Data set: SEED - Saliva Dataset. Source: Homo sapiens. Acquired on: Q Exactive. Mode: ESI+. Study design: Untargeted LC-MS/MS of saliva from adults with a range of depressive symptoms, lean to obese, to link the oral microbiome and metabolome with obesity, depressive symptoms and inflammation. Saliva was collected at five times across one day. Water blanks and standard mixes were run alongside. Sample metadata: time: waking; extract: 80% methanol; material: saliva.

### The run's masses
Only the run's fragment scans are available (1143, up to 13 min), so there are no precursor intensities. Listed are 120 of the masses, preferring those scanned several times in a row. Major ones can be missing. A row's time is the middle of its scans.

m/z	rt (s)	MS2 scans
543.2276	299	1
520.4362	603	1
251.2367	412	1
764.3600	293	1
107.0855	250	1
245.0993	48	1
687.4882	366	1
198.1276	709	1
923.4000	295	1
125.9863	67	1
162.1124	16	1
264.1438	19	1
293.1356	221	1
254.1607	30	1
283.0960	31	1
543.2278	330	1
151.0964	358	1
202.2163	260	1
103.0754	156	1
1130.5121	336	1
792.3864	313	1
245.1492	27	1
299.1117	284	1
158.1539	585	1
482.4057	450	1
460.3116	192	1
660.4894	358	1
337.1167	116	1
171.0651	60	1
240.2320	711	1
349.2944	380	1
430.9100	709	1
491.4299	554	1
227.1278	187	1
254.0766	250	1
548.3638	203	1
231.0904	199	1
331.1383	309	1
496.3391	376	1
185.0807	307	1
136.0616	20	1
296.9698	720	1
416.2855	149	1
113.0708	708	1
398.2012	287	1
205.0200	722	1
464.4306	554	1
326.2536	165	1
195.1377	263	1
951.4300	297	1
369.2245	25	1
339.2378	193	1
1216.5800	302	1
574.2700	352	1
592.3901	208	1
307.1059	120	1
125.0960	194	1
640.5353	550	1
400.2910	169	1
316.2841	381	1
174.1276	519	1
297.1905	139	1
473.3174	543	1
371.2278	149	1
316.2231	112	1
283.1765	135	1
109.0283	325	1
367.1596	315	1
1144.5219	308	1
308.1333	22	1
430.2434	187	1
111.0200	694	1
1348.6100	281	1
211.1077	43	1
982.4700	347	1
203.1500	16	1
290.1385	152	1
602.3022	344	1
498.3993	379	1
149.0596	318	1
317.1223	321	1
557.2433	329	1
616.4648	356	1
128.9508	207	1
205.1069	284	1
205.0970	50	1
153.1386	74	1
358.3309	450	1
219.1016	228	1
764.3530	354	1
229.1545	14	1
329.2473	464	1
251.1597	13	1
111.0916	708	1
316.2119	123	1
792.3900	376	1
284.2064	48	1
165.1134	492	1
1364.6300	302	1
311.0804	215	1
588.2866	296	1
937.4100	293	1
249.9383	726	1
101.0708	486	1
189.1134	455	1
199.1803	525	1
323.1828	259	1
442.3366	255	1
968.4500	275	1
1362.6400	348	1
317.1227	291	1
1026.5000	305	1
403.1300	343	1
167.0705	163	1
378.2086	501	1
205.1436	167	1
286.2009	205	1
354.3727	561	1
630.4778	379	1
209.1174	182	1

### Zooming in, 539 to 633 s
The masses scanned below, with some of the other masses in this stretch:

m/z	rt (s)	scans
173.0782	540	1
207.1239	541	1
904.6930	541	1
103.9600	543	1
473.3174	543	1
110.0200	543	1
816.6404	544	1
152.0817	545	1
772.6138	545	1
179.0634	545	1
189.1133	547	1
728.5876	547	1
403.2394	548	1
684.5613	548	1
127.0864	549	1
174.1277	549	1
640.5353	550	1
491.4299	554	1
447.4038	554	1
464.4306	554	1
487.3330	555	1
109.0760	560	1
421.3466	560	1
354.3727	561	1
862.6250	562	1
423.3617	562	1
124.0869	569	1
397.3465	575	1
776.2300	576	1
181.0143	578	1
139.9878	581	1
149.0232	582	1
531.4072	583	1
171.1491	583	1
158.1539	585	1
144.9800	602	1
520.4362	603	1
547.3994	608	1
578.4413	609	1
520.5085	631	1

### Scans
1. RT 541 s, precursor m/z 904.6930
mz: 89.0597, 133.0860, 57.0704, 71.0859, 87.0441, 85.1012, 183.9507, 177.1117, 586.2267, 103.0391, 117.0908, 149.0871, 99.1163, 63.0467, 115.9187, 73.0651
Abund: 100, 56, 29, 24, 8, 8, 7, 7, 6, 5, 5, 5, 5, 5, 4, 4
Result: Ion C46H98NO15+, likely [M+NH4]+ of C46H94O15; structure open. Likely class: Organooxygen compounds.
Candidates for C46H94O15 [M+NH4]+, with the chance of each: CCCCCCCCCCCCCCCCCCOCCOCCOCCOCCOCCOCCOCCOCCOCCOCCOCCOCCOCCOCCO 49% | other 51%
Assigned peaks: 177.1117 = C8H17O4+ | 133.0860 = C6H13O3+ | 117.0908 = C6H13O2+ | 103.0391 = C4H7O3+ | 99.1163 = C7H15+ | 89.0597 = C4H9O2+ | 87.0441 = C4H7O2+ | 85.1012 = C6H13+ | 73.0651 = C4H9O+ | 71.0859 = C5H11+ | 57.0704 = C4H9+

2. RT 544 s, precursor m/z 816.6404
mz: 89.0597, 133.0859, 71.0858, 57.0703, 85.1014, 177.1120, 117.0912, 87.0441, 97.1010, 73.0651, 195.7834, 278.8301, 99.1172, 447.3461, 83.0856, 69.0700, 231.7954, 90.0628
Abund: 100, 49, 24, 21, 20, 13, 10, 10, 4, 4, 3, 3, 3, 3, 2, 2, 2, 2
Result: Ion C42H90NO13+, likely [M+NH4]+ of C42H86O13; structure open. Likely class: Organooxygen compounds.
Candidates for C42H86O13 [M+NH4]+, with the chance of each: CCCCCCCCCCCCCCCCCCOCCOCCOCCOCCOCCOCCOCCOCCOCCOCCOCCOCCO 49% | other 51%
Assigned peaks: 177.1120 = C8H17O4+ | 133.0859 = C6H13O3+ | 117.0912 = C6H13O2+ | 97.1010 = C7H13+ | 89.0597 = C4H9O2+ | 87.0441 = C4H7O2+ | 85.1014 = C6H13+ | 73.0651 = C4H9O+ | 71.0858 = C5H11+ | 57.0703 = C4H9+

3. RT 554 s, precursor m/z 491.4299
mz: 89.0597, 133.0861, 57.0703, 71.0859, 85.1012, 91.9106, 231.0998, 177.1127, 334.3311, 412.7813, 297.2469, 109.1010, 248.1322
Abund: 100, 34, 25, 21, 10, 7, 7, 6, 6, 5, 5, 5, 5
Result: Ion C28H59O6+, likely [M+H]+ of C28H58O6; structure open. Likely class: Organooxygen compounds.
Assigned peaks: 109.1010 = C8H13+ | 85.1012 = C6H13+ | 71.0859 = C5H11+ | 57.0703 = C4H9+

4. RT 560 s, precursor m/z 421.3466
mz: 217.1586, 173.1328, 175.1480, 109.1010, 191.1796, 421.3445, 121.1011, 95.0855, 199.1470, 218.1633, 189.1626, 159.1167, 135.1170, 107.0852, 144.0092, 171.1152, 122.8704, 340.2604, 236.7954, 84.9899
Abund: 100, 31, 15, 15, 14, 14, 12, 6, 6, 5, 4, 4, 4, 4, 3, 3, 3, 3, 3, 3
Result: Ion formula C30H45O+; adduct and structure open. Likely class: Prenol lipids.
Assigned peaks: 421.3445 = C30H45O+ (precursor) | 217.1586 = C15H21O+ | 191.1796 = C14H23+ | 175.1480 = C13H19+ | 173.1328 = C13H17+ | 121.1011 = C9H13+ | 109.1010 = C8H13+ | 95.0855 = C7H11+

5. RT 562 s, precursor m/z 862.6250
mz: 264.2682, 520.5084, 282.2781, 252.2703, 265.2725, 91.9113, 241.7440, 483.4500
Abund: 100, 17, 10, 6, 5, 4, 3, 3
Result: C46H87NO13, seen as [M+H]+: Hex2Cer 18:1;O2/16:0. Double-bond positions are not determined. (dihexosylceramide).
Assigned peaks: 520.5084 = C34H66NO2+ | 282.2781 = C18H36NO+ | 264.2682 = C18H34N+

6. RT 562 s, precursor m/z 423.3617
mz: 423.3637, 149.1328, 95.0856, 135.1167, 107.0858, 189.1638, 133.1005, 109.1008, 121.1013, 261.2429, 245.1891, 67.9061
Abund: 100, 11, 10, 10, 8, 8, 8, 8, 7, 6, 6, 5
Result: Ion formula C30H47O+; adduct and structure open. Likely class: Prenol lipids.
Assigned peaks: 423.3637 = C30H47O+ (precursor) | 245.1891 = C17H25O+ | 189.1638 = C14H21+ | 149.1328 = C11H17+ | 135.1167 = C10H15+ | 133.1005 = C10H13+ | 121.1013 = C9H13+ | 109.1008 = C8H13+ | 107.0858 = C8H11+ | 95.0856 = C7H11+

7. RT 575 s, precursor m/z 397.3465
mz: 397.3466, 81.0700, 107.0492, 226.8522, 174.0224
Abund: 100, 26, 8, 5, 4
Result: Best ion formula, uncertain: C28H45O+.
Candidates for C28H44O [M+H]+, with the chance of each: CCCCCCC1CCC(C(CC2CC=CCC2)c2ccc(OCC)cc2)CC1 26% | campesta-3,5-dien-7-one, CC(C)C(C)CCC(C)C1CCC2C3C(=O)C=C4C=CCCC4(C)C3CCC12C 5% | other 69%
Assigned peaks: 397.3466 = C28H45O+ (precursor) | 107.0492 = C7H7O+ | 81.0700 = C6H9+

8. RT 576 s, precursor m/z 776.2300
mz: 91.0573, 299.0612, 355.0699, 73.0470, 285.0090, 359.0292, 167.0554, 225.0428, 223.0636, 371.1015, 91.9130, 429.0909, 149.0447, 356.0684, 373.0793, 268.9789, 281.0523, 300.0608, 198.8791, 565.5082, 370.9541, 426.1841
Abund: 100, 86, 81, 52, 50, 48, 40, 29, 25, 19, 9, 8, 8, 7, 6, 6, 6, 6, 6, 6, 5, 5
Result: Likely siloxane background ion.

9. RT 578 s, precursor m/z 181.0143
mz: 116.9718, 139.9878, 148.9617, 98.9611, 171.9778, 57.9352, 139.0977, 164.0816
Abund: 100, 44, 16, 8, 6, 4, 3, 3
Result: Likely inorganic or metal-containing ion.

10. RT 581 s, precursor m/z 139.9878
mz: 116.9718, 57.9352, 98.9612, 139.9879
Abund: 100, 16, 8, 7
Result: Likely inorganic or metal-containing ion.

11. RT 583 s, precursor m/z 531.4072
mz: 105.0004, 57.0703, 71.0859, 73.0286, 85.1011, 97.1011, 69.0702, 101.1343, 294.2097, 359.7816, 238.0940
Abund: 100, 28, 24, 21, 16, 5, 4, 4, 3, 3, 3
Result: [M+H]+ of C30H58O5S; probably CCCCCCCCCCCCOC(=O)CCSCCC(=O)OCCCCCCC(O)CCCCC or a near isomer. Likely class: Carboxylic acids and derivatives.
Assigned peaks: 105.0004 = C3H5O2S+ | 97.1011 = C7H13+ | 85.1011 = C6H13+ | 73.0286 = C3H5O2+ | 71.0859 = C5H11+ | 69.0702 = C5H9+ | 57.0703 = C4H9+

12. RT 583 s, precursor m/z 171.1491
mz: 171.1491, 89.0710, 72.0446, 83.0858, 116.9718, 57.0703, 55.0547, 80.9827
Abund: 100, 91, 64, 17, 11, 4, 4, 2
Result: Ion C9H19N2O+, likely [M+H]+ of C9H18N2O; structure open.
Candidates for C9H18N2O [M+H]+, with the chance of each: 3-Cyclohexyl-1,1-dimethylurea, CN(C)C(=O)NC1CCCCC1 22% | other 78%
Assigned peaks: 171.1491 = C9H19N2O+ (precursor) | 89.0710 = C3H9N2O+ loss of C6H10 | 83.0858 = C6H11+ loss of C3H8N2O | 72.0446 = C3H6NO+ loss of C6H13N | 57.0703 = C4H9+ | 55.0547 = C4H7+

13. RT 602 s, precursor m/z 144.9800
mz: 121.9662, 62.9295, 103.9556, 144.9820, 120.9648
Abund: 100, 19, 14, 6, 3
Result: Likely inorganic or metal-containing ion. A better scan would help confirm this.

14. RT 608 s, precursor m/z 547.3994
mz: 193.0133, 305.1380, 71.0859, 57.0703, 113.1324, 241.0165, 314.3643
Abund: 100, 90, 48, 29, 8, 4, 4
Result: Ion C33H55O6+, likely [M+H]+ of C33H54O6; structure open. Likely class: Benzene and substituted derivatives.
Assigned peaks: 305.1380 = C17H21O5+ | 193.0133 = C9H5O5+ | 113.1324 = C8H17+ | 71.0859 = C5H11+ | 57.0703 = C4H9+

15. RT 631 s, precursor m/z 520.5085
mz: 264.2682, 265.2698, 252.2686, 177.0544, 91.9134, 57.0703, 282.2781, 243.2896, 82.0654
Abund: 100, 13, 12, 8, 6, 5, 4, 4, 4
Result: [M+H-H2O]+ of Cer 18:1;O2/16:0, C34H67NO3 (rule-based lipid annotation).
Assigned peaks: 282.2781 = C18H36NO+ | 264.2682 = C18H34N+ | 252.2686 = C17H34N+ | 57.0703 = C4H9+

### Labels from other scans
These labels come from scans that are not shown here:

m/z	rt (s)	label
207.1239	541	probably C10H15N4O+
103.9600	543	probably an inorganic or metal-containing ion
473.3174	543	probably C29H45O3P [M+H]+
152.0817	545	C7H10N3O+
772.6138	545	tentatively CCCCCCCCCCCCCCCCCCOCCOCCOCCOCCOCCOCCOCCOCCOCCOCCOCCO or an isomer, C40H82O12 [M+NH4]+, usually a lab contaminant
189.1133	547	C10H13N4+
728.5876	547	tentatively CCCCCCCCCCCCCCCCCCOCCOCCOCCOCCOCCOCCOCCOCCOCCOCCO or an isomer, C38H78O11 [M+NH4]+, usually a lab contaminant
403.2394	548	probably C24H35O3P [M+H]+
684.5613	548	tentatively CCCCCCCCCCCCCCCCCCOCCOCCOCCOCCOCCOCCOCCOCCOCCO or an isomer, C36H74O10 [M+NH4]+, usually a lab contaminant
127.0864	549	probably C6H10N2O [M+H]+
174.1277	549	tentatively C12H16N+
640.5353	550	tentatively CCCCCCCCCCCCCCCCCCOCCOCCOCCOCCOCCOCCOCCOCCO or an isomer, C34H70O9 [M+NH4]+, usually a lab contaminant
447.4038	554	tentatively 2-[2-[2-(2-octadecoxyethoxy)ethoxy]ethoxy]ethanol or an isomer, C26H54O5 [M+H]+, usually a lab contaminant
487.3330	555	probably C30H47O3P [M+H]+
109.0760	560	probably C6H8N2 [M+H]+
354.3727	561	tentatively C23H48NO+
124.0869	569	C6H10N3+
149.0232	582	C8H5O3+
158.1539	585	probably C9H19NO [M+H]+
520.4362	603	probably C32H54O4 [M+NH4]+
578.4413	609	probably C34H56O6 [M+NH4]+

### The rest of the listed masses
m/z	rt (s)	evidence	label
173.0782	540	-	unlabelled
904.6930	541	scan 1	probably C46H94O15 [M+NH4]+, in a PEG-type series, so probably a contaminant
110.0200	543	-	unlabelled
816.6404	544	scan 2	probably C42H86O13 [M+NH4]+, in a PEG-type series, so probably a contaminant
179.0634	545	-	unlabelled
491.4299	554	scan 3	probably C28H58O6 [M+H]+
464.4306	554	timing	probably [M+NH4]+ of the molecule that gives 447.4038 (C26H54O5), usually a lab contaminant
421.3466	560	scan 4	C30H45O+
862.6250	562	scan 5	putatively Hex2Cer 18:1;O2/16:0, C46H87NO13 [M+H]+
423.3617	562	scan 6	C30H47O+
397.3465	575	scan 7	tentatively C28H45O+
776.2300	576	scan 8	probably a siloxane background ion
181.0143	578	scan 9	probably an inorganic or metal-containing ion
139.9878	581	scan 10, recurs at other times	probably an inorganic or metal-containing ion (perhaps background, or a peak's tail)
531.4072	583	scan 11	likely CCCCCCCCCCCCOC(=O)CCSCCC(=O)OCCCCCCC(O)CCCCC or an isomer, C30H58O5S [M+H]+, usually a lab contaminant
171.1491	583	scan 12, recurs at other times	probably C9H18N2O [M+H]+ (perhaps background, or a peak's tail)
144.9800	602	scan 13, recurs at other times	probably an inorganic or metal-containing ion (perhaps background, or a peak's tail)
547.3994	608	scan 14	probably C33H54O6 [M+H]+
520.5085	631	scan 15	Cer 18:1;O2/16:0, C34H67NO3 [M+H-H2O]+

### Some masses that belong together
- At 554 s, 2 masses probably come from one molecule, tentatively 2-[2-[2-(2-octadecoxyethoxy)ethoxy]ethoxy]ethanol or an isomer (C26H54O5), usually a lab contaminant: 447.4038 [M+H]+ and 464.4306 [M+NH4]+.